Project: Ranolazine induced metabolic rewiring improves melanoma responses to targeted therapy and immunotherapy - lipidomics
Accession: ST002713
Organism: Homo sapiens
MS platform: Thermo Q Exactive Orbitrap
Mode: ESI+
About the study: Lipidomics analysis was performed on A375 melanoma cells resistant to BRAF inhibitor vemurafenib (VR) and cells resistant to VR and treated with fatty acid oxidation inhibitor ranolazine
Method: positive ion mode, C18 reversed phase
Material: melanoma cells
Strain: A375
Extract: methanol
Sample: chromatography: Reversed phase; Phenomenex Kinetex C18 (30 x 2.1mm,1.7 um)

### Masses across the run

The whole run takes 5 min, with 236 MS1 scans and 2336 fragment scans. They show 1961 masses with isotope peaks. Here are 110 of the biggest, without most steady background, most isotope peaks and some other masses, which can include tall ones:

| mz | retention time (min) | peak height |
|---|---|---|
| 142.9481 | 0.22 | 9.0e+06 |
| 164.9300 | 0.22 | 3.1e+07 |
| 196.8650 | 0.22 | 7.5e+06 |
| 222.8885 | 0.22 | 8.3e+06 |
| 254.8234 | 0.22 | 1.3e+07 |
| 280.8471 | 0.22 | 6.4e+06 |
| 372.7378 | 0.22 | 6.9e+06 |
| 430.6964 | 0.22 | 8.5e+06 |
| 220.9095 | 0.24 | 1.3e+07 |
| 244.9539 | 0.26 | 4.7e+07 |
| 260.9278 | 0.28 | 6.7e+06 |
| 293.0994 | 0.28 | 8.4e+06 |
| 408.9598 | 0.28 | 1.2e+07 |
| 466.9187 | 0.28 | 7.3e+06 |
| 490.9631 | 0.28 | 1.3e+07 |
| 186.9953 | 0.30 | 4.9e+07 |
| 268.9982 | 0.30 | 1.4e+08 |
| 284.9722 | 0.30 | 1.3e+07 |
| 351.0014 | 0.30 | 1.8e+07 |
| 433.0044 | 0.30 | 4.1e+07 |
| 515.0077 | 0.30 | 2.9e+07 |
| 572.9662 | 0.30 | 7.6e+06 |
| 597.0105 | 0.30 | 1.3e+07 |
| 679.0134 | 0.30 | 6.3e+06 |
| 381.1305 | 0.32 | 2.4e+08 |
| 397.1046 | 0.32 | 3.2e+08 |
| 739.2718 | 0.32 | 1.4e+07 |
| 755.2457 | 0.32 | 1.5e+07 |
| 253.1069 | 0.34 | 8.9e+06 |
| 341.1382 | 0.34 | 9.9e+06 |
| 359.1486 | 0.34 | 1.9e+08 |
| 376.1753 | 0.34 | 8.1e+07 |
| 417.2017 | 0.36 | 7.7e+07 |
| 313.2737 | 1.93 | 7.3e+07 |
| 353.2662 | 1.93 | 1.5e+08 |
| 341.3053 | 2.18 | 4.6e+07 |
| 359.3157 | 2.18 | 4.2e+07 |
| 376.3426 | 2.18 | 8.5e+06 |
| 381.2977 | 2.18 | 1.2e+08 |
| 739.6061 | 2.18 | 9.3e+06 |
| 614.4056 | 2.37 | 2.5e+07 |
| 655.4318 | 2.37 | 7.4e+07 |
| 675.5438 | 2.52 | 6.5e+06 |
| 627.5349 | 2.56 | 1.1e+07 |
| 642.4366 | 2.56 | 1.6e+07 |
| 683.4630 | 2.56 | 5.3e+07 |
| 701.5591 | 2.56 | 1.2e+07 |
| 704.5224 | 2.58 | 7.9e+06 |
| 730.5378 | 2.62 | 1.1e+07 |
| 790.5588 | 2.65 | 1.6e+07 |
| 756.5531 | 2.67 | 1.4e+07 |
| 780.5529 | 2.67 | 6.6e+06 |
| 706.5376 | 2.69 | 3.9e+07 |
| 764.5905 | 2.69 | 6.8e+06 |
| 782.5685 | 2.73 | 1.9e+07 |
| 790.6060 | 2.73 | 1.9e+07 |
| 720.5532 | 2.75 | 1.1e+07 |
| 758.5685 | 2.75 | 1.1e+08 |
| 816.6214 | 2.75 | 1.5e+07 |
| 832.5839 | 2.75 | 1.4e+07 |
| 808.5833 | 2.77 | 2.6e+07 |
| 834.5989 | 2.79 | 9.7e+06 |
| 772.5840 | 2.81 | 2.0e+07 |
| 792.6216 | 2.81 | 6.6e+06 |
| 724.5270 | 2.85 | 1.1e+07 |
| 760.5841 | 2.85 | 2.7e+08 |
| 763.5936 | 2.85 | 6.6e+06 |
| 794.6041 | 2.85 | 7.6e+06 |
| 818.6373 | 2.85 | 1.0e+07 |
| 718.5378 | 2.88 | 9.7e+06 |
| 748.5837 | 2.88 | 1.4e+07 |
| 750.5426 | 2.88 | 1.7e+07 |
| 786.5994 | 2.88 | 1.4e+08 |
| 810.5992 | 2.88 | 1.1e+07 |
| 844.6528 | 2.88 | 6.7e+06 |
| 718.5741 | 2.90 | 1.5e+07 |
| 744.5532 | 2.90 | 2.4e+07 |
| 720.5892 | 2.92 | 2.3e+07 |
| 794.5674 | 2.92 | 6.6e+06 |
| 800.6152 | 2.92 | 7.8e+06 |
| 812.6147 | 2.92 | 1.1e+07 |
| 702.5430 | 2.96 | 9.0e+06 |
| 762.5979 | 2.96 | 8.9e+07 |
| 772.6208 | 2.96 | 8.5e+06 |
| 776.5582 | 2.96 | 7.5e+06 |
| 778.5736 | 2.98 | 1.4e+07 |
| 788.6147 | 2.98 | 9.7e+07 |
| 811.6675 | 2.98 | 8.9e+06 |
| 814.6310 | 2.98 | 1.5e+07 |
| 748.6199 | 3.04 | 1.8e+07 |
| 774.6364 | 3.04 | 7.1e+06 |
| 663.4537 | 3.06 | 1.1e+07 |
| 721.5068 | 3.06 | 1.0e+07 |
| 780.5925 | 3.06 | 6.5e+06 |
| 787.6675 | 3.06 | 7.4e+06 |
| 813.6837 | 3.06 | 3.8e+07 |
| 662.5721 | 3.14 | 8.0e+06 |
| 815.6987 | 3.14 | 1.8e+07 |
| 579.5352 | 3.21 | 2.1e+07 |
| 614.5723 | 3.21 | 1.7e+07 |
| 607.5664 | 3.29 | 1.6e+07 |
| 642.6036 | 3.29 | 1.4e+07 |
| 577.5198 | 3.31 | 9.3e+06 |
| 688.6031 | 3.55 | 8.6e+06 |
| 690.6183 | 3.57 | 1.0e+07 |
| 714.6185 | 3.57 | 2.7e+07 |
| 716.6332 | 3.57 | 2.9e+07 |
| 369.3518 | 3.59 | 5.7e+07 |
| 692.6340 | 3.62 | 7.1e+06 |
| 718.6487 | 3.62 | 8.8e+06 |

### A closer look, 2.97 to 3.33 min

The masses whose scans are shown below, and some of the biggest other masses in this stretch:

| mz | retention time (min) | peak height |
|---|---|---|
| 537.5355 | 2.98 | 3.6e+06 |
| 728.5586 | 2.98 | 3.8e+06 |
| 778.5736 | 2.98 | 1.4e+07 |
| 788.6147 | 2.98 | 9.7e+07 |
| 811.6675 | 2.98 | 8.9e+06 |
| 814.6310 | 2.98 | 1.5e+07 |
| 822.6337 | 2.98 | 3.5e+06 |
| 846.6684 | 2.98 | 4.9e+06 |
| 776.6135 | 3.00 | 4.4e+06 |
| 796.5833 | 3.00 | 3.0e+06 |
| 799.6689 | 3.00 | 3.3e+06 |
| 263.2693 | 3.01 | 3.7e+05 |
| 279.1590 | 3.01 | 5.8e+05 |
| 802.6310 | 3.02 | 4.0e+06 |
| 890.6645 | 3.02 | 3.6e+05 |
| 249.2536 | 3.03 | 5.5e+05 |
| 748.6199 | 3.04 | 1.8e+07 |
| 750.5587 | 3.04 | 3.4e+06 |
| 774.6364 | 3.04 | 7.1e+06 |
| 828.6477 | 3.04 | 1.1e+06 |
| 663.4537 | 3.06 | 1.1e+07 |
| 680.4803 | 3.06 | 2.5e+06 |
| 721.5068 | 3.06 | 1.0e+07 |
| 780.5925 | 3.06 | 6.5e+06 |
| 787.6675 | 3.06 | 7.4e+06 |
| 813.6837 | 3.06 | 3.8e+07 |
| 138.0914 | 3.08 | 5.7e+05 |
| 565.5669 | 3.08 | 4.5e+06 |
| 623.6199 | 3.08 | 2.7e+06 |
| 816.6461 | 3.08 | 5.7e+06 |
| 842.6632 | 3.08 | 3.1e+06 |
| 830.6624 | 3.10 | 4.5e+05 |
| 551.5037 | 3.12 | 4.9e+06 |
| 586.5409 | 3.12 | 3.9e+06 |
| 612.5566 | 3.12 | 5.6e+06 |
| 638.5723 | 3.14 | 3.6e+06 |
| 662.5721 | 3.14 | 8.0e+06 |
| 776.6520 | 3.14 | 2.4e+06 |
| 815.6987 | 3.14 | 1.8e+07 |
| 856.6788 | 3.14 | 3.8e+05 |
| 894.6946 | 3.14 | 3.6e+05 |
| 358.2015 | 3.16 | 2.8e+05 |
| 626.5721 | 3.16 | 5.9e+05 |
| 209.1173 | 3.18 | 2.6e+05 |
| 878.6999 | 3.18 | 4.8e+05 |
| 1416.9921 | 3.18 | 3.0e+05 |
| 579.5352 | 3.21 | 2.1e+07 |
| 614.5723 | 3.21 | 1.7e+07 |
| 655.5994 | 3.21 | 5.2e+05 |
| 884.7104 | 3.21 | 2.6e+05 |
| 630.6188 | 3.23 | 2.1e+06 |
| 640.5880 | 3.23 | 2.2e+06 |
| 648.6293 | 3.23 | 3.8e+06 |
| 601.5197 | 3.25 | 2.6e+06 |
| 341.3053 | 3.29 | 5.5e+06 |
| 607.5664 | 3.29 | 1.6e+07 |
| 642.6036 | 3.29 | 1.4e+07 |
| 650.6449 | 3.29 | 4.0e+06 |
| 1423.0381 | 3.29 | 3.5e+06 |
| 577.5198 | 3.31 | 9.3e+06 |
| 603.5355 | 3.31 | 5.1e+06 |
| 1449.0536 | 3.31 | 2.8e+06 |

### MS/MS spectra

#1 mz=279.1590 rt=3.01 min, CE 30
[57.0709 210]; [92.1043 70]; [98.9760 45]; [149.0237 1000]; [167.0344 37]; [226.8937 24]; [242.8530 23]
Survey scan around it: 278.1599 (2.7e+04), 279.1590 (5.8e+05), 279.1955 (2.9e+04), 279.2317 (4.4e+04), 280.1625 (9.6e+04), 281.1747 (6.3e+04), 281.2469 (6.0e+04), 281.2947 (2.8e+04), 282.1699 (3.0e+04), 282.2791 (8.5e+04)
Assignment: [M+H]+ of C16H22O4; best candidate, uncertain: MEHP, CCCCC(CC)COC(=O)c1ccccc1C(=O)O.
Chance of each structure for C16H22O4 [M+H]+:
  MEHP, CCCCC(CC)COC(=O)c1ccccc1C(=O)O 0.54
  Dibutyl phthalate, CCCCOC(=O)c1ccccc1C(=O)OCCCC 0.08
  Octyl hydrogen phthalate, CCCCCCCCOC(=O)c1ccccc1C(=O)O 0.06
  Diisobutyl phthalate, CC(C)COC(=O)c1ccccc1C(=O)OCC(C)C 0.04
  not listed 0.28
Annotated peaks:
  57.0709 = C4H9+
  149.0237 = C8H5O3+ (loss of C8H18O)

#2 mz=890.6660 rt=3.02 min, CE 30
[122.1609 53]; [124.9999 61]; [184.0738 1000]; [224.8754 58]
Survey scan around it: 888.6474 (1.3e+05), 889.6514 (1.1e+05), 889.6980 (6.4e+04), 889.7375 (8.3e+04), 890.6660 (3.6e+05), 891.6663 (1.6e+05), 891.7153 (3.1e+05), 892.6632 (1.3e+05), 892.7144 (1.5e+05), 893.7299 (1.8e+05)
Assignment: Tentative composition C52H93NO8P+.
Annotated peaks:
  124.9999 = C2H6O4P+
  184.0738 = C5H15NO4P+

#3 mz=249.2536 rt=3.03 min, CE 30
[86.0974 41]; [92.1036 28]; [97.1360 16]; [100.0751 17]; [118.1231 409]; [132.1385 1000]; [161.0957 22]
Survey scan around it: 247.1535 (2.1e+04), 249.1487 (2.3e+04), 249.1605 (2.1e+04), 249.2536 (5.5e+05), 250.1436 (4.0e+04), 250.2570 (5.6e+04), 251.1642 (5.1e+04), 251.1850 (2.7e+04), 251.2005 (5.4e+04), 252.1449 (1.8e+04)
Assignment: Small ions: 132.1385 C7H18NO+, 118.1231 C6H16NO+. No confident formula. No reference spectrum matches.

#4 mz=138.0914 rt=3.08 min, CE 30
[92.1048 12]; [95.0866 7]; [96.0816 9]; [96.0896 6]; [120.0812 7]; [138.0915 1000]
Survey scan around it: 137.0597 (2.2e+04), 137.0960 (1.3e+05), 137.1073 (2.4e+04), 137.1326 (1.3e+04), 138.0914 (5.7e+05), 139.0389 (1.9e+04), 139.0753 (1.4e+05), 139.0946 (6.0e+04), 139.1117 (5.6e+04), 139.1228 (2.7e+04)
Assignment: Likely formula C8H11NO ([M+H]+, ion C8H12NO+).
Chance of each structure for C8H11NO [M+H]+:
  2-Acetyl-1-ethylpyrrole, CCn1cccc1C(C)=O 0.37
  3-methylidene-1-azabicyclo[4.2.0]octan-8-one, C=C1CCC2CC(=O)N2C1 0.08
  not listed 0.55
Annotated peaks:
  95.0866 = C7H11+ (loss of HNCO)
  96.0816 = C6H10N+ (loss of C2H2O)
  120.0812 = C8H10N+ (loss of H2O)
  138.0915 = C8H12NO+ (precursor)

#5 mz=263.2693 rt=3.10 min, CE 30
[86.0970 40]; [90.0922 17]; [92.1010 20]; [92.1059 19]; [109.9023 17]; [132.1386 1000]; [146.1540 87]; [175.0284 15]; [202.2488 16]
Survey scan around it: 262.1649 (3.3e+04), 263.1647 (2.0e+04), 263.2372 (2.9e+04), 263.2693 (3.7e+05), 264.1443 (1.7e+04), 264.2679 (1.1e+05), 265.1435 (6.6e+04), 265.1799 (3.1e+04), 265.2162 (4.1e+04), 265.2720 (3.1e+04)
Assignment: Tentative composition C14H35N2O2+. This scan alone may not settle the call.
Annotated peaks:
  86.0970 = C5H12N+
  132.1386 = C7H18NO+ (loss of C7H17NO)
  146.1540 = C8H20NO+ (loss of C6H15NO)

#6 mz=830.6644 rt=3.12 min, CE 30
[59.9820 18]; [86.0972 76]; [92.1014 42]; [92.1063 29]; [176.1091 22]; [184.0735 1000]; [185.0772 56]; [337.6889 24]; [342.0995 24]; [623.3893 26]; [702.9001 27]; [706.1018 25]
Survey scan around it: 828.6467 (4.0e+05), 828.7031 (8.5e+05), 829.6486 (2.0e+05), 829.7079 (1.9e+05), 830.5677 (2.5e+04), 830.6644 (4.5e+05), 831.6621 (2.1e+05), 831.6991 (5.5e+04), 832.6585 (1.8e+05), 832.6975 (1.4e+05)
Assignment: Fragments are those of a phosphatidylcholine. Mass fits PC 39:1, C47H92NO8P, as [M+H]+.
Annotated peaks:
  86.0972 = C5H12N+
  184.0735 = C5H15NO4P+

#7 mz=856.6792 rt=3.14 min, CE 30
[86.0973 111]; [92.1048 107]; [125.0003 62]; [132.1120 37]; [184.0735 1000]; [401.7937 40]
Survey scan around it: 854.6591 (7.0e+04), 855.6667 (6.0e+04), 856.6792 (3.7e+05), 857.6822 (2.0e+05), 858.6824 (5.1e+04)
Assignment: Composition C49H95NO8P+; not identified further.
Annotated peaks:
  86.0973 = C5H12N+
  125.0003 = C2H6O4P+
  184.0735 = C5H15NO4P+

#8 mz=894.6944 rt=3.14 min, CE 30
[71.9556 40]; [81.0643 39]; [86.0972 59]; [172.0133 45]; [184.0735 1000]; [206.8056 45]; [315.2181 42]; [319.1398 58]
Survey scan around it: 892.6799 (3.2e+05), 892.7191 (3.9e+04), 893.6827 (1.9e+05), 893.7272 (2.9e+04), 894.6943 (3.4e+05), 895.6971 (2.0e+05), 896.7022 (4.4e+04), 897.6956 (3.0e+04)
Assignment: PC 44:4, C52H96NO8P, [M+H]+; phosphatidylcholine by its class-specific fragments.
Annotated peaks:
  86.0972 = C5H12N+
  184.0735 = C5H15NO4P+
  315.2181 = C17H31O5+

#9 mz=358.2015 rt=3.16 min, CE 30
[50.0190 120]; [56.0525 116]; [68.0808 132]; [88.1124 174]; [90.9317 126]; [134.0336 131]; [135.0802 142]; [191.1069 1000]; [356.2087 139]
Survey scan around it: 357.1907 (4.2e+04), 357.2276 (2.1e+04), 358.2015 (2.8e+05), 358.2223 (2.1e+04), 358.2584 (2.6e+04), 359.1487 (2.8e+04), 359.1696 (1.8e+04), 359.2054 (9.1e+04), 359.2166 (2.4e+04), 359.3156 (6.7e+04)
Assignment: [M+NH4]+ of C21H24O4, probably Bisphenol A diglycidyl ether, CC(C)(c1ccc(OCC2CO2)cc1)c1ccc(OCC2CO2)cc1. This scan alone may not settle the call.
Chance of each structure for C21H24O4 [M+NH4]+:
  Bisphenol A diglycidyl ether, CC(C)(c1ccc(OCC2CO2)cc1)c1ccc(OCC2CO2)cc1 0.87
  not listed 0.13
Annotated peaks:
  191.1069 = C12H15O2+ from *C(C)(C)c1ccc(OCC2CO2)cc1

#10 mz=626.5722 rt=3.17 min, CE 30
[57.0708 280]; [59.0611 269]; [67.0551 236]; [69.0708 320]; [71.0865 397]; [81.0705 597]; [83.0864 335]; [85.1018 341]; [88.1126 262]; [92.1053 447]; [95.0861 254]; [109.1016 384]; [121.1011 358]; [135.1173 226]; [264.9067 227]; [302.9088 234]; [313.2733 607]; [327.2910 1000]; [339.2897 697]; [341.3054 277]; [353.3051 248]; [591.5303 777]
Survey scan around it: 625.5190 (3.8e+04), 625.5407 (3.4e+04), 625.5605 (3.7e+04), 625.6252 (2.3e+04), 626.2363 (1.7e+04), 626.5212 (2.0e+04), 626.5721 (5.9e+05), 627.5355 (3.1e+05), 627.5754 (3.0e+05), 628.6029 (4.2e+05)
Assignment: Composition C38H76NO5+; not identified further.
Annotated peaks:
  57.0708 = C4H9+
  67.0551 = C5H7+
  69.0708 = C5H9+
  71.0865 = C5H11+
  81.0705 = C6H9+
  83.0864 = C6H11+
  85.1018 = C6H13+
  95.0861 = C7H11+
  109.1016 = C8H13+
  121.1011 = C9H13+
  135.1173 = C10H15+
  327.2910 = C20H39O3+

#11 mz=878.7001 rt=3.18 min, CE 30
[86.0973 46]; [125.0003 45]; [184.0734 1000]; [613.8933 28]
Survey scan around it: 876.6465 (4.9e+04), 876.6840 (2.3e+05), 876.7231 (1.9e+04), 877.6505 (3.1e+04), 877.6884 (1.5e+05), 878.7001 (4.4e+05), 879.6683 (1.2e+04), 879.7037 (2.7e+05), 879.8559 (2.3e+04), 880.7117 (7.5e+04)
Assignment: Composition C52H97NO7P+; not identified further.
Annotated peaks:
  86.0973 = C5H12N+
  125.0003 = C2H6O4P+

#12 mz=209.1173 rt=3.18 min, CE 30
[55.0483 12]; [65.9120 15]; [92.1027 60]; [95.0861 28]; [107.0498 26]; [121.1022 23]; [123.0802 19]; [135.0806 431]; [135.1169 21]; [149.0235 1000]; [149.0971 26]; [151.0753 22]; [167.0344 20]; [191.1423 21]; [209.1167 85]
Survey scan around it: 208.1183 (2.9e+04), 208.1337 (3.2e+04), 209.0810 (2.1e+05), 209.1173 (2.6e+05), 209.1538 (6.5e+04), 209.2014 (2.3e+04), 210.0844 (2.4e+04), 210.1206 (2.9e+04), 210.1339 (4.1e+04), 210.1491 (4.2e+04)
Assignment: Composition C12H17O3+; not identified further. Some main peaks are unassigned, so the spectrum may be mixed. The spectrum may be mixed.

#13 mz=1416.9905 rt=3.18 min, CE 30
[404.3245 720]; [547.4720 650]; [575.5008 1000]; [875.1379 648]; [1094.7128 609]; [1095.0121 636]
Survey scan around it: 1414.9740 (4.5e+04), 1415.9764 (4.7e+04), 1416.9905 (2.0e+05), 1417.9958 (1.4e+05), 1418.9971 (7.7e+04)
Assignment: Tentative composition C77H144NO17P2+. Some main peaks are unassigned, so the spectrum may be mixed.

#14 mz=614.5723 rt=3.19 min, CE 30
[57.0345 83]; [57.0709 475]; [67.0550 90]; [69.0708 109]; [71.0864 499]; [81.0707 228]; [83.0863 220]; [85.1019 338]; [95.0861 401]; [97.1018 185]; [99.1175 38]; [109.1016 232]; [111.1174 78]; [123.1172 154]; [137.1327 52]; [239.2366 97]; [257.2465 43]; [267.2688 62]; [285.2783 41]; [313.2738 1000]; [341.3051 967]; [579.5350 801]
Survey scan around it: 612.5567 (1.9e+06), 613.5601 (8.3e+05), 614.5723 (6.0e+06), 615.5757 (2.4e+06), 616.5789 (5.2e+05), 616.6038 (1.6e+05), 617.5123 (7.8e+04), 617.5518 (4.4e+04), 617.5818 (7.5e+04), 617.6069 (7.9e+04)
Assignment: Level 3: DG 16:0_18:0 | C37H72O5 | [M+NH4]+. The spectrum gives chain length, not branching or attachment site.
Annotated peaks:
  57.0345 = C3H5O+
  57.0709 = C4H9+
  67.0550 = C5H7+
  69.0708 = C5H9+
  71.0864 = C5H11+
  81.0707 = C6H9+
  83.0863 = C6H11+
  85.1019 = C6H13+
  95.0861 = C7H11+
  97.1018 = C7H13+
  109.1016 = C8H13+
  111.1174 = C8H15+
  123.1172 = C9H15+
  137.1327 = C10H17+
  267.2688 = C18H35O+

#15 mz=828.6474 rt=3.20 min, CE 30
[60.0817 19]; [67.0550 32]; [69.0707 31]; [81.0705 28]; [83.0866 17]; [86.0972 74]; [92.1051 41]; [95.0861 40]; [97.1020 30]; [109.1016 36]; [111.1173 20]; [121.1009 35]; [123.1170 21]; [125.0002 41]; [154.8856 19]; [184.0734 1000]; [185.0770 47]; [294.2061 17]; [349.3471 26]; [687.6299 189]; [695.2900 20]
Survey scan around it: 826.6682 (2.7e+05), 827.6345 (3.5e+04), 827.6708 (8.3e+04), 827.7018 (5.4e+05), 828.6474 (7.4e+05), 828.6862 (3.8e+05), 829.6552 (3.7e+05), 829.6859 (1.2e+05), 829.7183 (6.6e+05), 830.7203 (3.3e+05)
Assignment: Composition C47H91NO8P+; not identified further. Class: Glycerophospholipids.
Annotated peaks:
  86.0972 = C5H12N+
  125.0002 = C2H6O4P+
  184.0734 = C5H15NO4P+
  687.6299 = C45H83O4+ (loss of C2H8NO4P)

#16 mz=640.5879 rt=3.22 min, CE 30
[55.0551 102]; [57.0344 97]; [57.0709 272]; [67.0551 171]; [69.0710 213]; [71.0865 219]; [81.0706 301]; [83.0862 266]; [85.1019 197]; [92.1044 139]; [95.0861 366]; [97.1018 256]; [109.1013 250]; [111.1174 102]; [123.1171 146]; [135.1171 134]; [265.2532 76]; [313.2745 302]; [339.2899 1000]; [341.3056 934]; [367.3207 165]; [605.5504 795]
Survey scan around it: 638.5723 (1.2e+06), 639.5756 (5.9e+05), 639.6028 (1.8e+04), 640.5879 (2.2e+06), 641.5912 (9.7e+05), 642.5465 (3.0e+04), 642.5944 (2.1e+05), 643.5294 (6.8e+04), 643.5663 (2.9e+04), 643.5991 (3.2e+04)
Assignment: The fragments point to diacylglycerol: DG 18:0_18:1, C39H74O5, [M+NH4]+.
Annotated peaks:
  55.0551 = C4H7+
  57.0344 = C3H5O+
  57.0709 = C4H9+
  67.0551 = C5H7+
  69.0710 = C5H9+
  71.0865 = C5H11+
  81.0706 = C6H9+
  83.0862 = C6H11+
  85.1019 = C6H13+
  95.0861 = C7H11+
  97.1018 = C7H13+
  109.1013 = C8H13+
  111.1174 = C8H15+
  123.1171 = C9H15+
  135.1171 = C10H15+
  265.2532 = C18H33O+
  313.2745 = C19H37O3+
  339.2899 = C21H39O3+
  341.3056 = C21H41O3+

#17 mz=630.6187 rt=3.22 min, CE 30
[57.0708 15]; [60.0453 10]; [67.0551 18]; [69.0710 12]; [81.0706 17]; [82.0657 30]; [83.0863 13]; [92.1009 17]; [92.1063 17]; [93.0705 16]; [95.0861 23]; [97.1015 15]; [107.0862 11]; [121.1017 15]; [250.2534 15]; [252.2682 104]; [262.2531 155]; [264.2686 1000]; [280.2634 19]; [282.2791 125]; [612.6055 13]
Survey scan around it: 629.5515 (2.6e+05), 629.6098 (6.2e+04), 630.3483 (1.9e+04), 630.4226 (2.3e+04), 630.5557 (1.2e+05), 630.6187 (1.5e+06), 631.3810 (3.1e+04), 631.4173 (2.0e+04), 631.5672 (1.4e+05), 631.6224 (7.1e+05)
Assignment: Fragments are those of a ceramide. Mass fits Cer 18:1;O2/24:1, C42H81NO3, as [M+H-H2O]+. Double-bond positions are not determined.

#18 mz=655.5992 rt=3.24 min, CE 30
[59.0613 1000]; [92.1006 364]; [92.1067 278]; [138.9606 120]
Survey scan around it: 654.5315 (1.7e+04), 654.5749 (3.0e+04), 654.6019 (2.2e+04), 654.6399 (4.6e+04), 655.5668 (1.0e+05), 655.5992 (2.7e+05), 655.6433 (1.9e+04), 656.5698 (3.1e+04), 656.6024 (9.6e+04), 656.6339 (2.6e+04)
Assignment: Composition C39H79N2O5+; not identified further. This ion alone may not settle the call.
Annotated peaks:
  59.0613 = C2H7N2+

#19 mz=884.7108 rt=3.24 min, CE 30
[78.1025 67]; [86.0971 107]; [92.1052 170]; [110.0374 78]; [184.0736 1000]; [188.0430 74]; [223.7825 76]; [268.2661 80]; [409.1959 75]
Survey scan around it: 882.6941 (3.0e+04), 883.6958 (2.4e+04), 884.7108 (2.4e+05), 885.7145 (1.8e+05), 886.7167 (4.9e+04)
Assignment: Tentative composition C51H99NO8P+.
Annotated peaks:
  86.0971 = C5H12N+
  184.0736 = C5H15NO4P+
  268.2661 = C17H34NO+

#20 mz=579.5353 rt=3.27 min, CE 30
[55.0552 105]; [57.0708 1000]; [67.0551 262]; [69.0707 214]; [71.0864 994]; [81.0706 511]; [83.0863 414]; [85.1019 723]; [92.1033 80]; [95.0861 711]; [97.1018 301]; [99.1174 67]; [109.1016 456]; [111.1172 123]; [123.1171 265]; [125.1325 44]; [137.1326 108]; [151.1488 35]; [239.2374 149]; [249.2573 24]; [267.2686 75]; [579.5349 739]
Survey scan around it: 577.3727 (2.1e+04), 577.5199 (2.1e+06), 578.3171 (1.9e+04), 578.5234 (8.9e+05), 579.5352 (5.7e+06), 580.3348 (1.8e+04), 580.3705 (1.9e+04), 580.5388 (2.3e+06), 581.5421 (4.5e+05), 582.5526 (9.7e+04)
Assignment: Elutes with scan 14, and together they fit one molecule, C37H72O5, as [M+NH4]+ there and [M+H-H2O]+ here. So this ion is probably C37H71O4+.
Annotated peaks:
  55.0552 = C4H7+
  57.0708 = C4H9+
  67.0551 = C5H7+
  69.0707 = C5H9+
  71.0864 = C5H11+
  81.0706 = C6H9+
  83.0863 = C6H11+
  85.1019 = C6H13+
  95.0861 = C7H11+
  97.1018 = C7H13+
  99.1174 = C7H15+
  109.1016 = C8H13+
  111.1172 = C8H15+
  123.1171 = C9H15+
  125.1325 = C9H17+
  137.1326 = C10H17+
  239.2374 = C16H31O+
  579.5349 = C37H71O4+ (precursor)

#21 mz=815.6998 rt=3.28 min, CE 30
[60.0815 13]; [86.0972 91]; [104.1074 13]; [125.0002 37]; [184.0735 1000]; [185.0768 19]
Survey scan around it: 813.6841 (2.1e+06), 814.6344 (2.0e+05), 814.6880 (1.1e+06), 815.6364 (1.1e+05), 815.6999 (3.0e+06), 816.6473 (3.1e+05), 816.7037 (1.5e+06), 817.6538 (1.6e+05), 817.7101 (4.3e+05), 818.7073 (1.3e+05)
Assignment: Fragments are those of a sphingomyelin. Mass fits SM 42:1;O2, C47H95N2O6P, as [M+H]+.
Annotated peaks:
  86.0972 = C5H12N+
  184.0735 = C5H15NO4P+

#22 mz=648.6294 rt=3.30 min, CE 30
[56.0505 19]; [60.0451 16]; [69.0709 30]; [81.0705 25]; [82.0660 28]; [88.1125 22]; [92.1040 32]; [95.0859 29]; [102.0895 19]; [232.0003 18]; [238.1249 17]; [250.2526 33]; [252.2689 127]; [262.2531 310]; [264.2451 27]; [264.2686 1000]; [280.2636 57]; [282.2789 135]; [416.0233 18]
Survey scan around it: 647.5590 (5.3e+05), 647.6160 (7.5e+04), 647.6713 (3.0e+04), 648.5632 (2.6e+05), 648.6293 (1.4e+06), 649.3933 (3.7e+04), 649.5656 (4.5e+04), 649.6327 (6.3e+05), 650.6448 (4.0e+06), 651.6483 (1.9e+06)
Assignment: Lipid: Cer 42:2;O2 (C42H81NO3, [M+H]+). Sum composition; the individual chains are not resolved.
Annotated peaks:
  252.2689 = C17H34N+

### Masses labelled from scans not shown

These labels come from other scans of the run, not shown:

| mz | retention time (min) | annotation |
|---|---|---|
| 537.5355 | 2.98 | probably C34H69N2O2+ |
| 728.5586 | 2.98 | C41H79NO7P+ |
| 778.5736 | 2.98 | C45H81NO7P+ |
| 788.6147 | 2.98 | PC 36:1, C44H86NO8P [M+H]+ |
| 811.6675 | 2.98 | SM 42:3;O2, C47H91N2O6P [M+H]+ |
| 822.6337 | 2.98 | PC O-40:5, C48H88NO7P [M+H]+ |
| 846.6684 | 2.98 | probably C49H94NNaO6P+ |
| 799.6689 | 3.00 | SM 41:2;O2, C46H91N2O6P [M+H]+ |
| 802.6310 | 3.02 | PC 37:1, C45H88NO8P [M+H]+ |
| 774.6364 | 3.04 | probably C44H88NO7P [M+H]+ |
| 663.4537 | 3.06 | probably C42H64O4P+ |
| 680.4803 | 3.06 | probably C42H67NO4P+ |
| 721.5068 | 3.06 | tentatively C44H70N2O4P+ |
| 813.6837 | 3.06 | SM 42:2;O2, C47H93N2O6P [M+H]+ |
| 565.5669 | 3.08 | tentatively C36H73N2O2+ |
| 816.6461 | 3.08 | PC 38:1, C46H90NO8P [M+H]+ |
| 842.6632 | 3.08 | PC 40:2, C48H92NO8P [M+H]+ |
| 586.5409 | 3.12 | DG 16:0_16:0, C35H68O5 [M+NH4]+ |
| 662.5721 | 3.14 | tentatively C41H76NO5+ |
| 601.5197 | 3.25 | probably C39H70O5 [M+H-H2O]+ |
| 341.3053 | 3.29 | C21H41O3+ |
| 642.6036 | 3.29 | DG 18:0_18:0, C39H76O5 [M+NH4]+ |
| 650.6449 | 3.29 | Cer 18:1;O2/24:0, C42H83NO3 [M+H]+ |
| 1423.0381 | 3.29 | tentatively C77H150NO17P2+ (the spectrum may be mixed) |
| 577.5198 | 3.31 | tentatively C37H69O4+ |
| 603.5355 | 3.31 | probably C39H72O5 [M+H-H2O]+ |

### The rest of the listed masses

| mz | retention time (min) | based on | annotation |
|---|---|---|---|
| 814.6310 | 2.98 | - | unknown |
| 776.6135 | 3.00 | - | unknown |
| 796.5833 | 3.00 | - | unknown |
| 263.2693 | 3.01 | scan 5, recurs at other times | tentatively C14H35N2O2+ (perhaps background, or a peak's tail) |
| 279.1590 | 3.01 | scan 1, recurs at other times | tentatively MEHP, C16H22O4 [M+H]+, usually a lab contaminant (perhaps background, or a peak's tail) |
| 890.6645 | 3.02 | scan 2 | tentatively C52H93NO8P+ |
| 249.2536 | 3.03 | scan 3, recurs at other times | unknown (perhaps background, or a peak's tail) |
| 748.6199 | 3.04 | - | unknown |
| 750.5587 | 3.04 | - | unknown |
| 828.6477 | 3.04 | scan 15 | C47H91NO8P+ |
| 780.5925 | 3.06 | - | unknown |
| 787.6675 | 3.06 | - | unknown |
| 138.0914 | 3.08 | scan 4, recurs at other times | probably C8H11NO [M+H]+ (perhaps background, or a peak's tail) |
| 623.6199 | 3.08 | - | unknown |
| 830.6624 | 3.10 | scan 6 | PC 39:1, C47H92NO8P [M+H]+ |
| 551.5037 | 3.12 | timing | probably [M+H-H2O]+ of the molecule that gives 586.5409 (DG 16:0_16:0) |
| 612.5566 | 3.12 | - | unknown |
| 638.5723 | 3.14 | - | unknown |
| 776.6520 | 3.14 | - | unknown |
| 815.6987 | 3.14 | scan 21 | SM 42:1;O2, C47H95N2O6P [M+H]+ |
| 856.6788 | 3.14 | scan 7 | C49H95NO8P+ |
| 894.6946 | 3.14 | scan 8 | PC 44:4, C52H96NO8P [M+H]+ |
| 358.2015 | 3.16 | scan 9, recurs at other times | likely Bisphenol A diglycidyl ether, C21H24O4 [M+NH4]+, usually a lab contaminant (perhaps background, or a peak's tail) |
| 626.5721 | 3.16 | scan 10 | C38H76NO5+ |
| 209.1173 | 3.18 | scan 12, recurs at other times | probably C12H17O3+ (the spectrum may be mixed) (perhaps background, or a peak's tail) |
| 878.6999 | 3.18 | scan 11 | C52H97NO7P+ |
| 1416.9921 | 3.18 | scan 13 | tentatively C77H144NO17P2+ (the spectrum may be mixed) |
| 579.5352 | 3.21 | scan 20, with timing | probably [M+H-H2O]+ of the molecule that gives 614.5723 (DG 16:0_18:0) |
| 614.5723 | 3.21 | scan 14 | DG 16:0_18:0, C37H72O5 [M+NH4]+ |
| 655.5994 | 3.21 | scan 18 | probably C39H79N2O5+ |
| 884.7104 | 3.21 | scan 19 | tentatively C51H99NO8P+ |
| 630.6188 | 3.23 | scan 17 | Cer 18:1;O2/24:1, C42H81NO3 [M+H-H2O]+ |
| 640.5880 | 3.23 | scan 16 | DG 18:0_18:1, C39H74O5 [M+NH4]+ |
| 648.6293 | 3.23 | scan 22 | Cer 42:2;O2, C42H81NO3 [M+H]+ |
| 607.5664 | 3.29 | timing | probably [M+H-H2O]+ of the molecule that gives 642.6036 (DG 18:0_18:0) |
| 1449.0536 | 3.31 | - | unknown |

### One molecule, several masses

- At 3.12 min, 2 masses probably come from one molecule, DG 16:0_16:0 (C35H68O5): 586.5409 [M+NH4]+ and 551.5037 [M+H-H2O]+.
- At 3.21 min, 2 masses probably come from one molecule, DG 16:0_18:0 (C37H72O5): 614.5723 [M+NH4]+ and 579.5352 [M+H-H2O]+.
- At 3.29 min, 2 masses probably come from one molecule, DG 18:0_18:0 (C39H76O5): 642.6036 [M+NH4]+ and 607.5664 [M+H-H2O]+.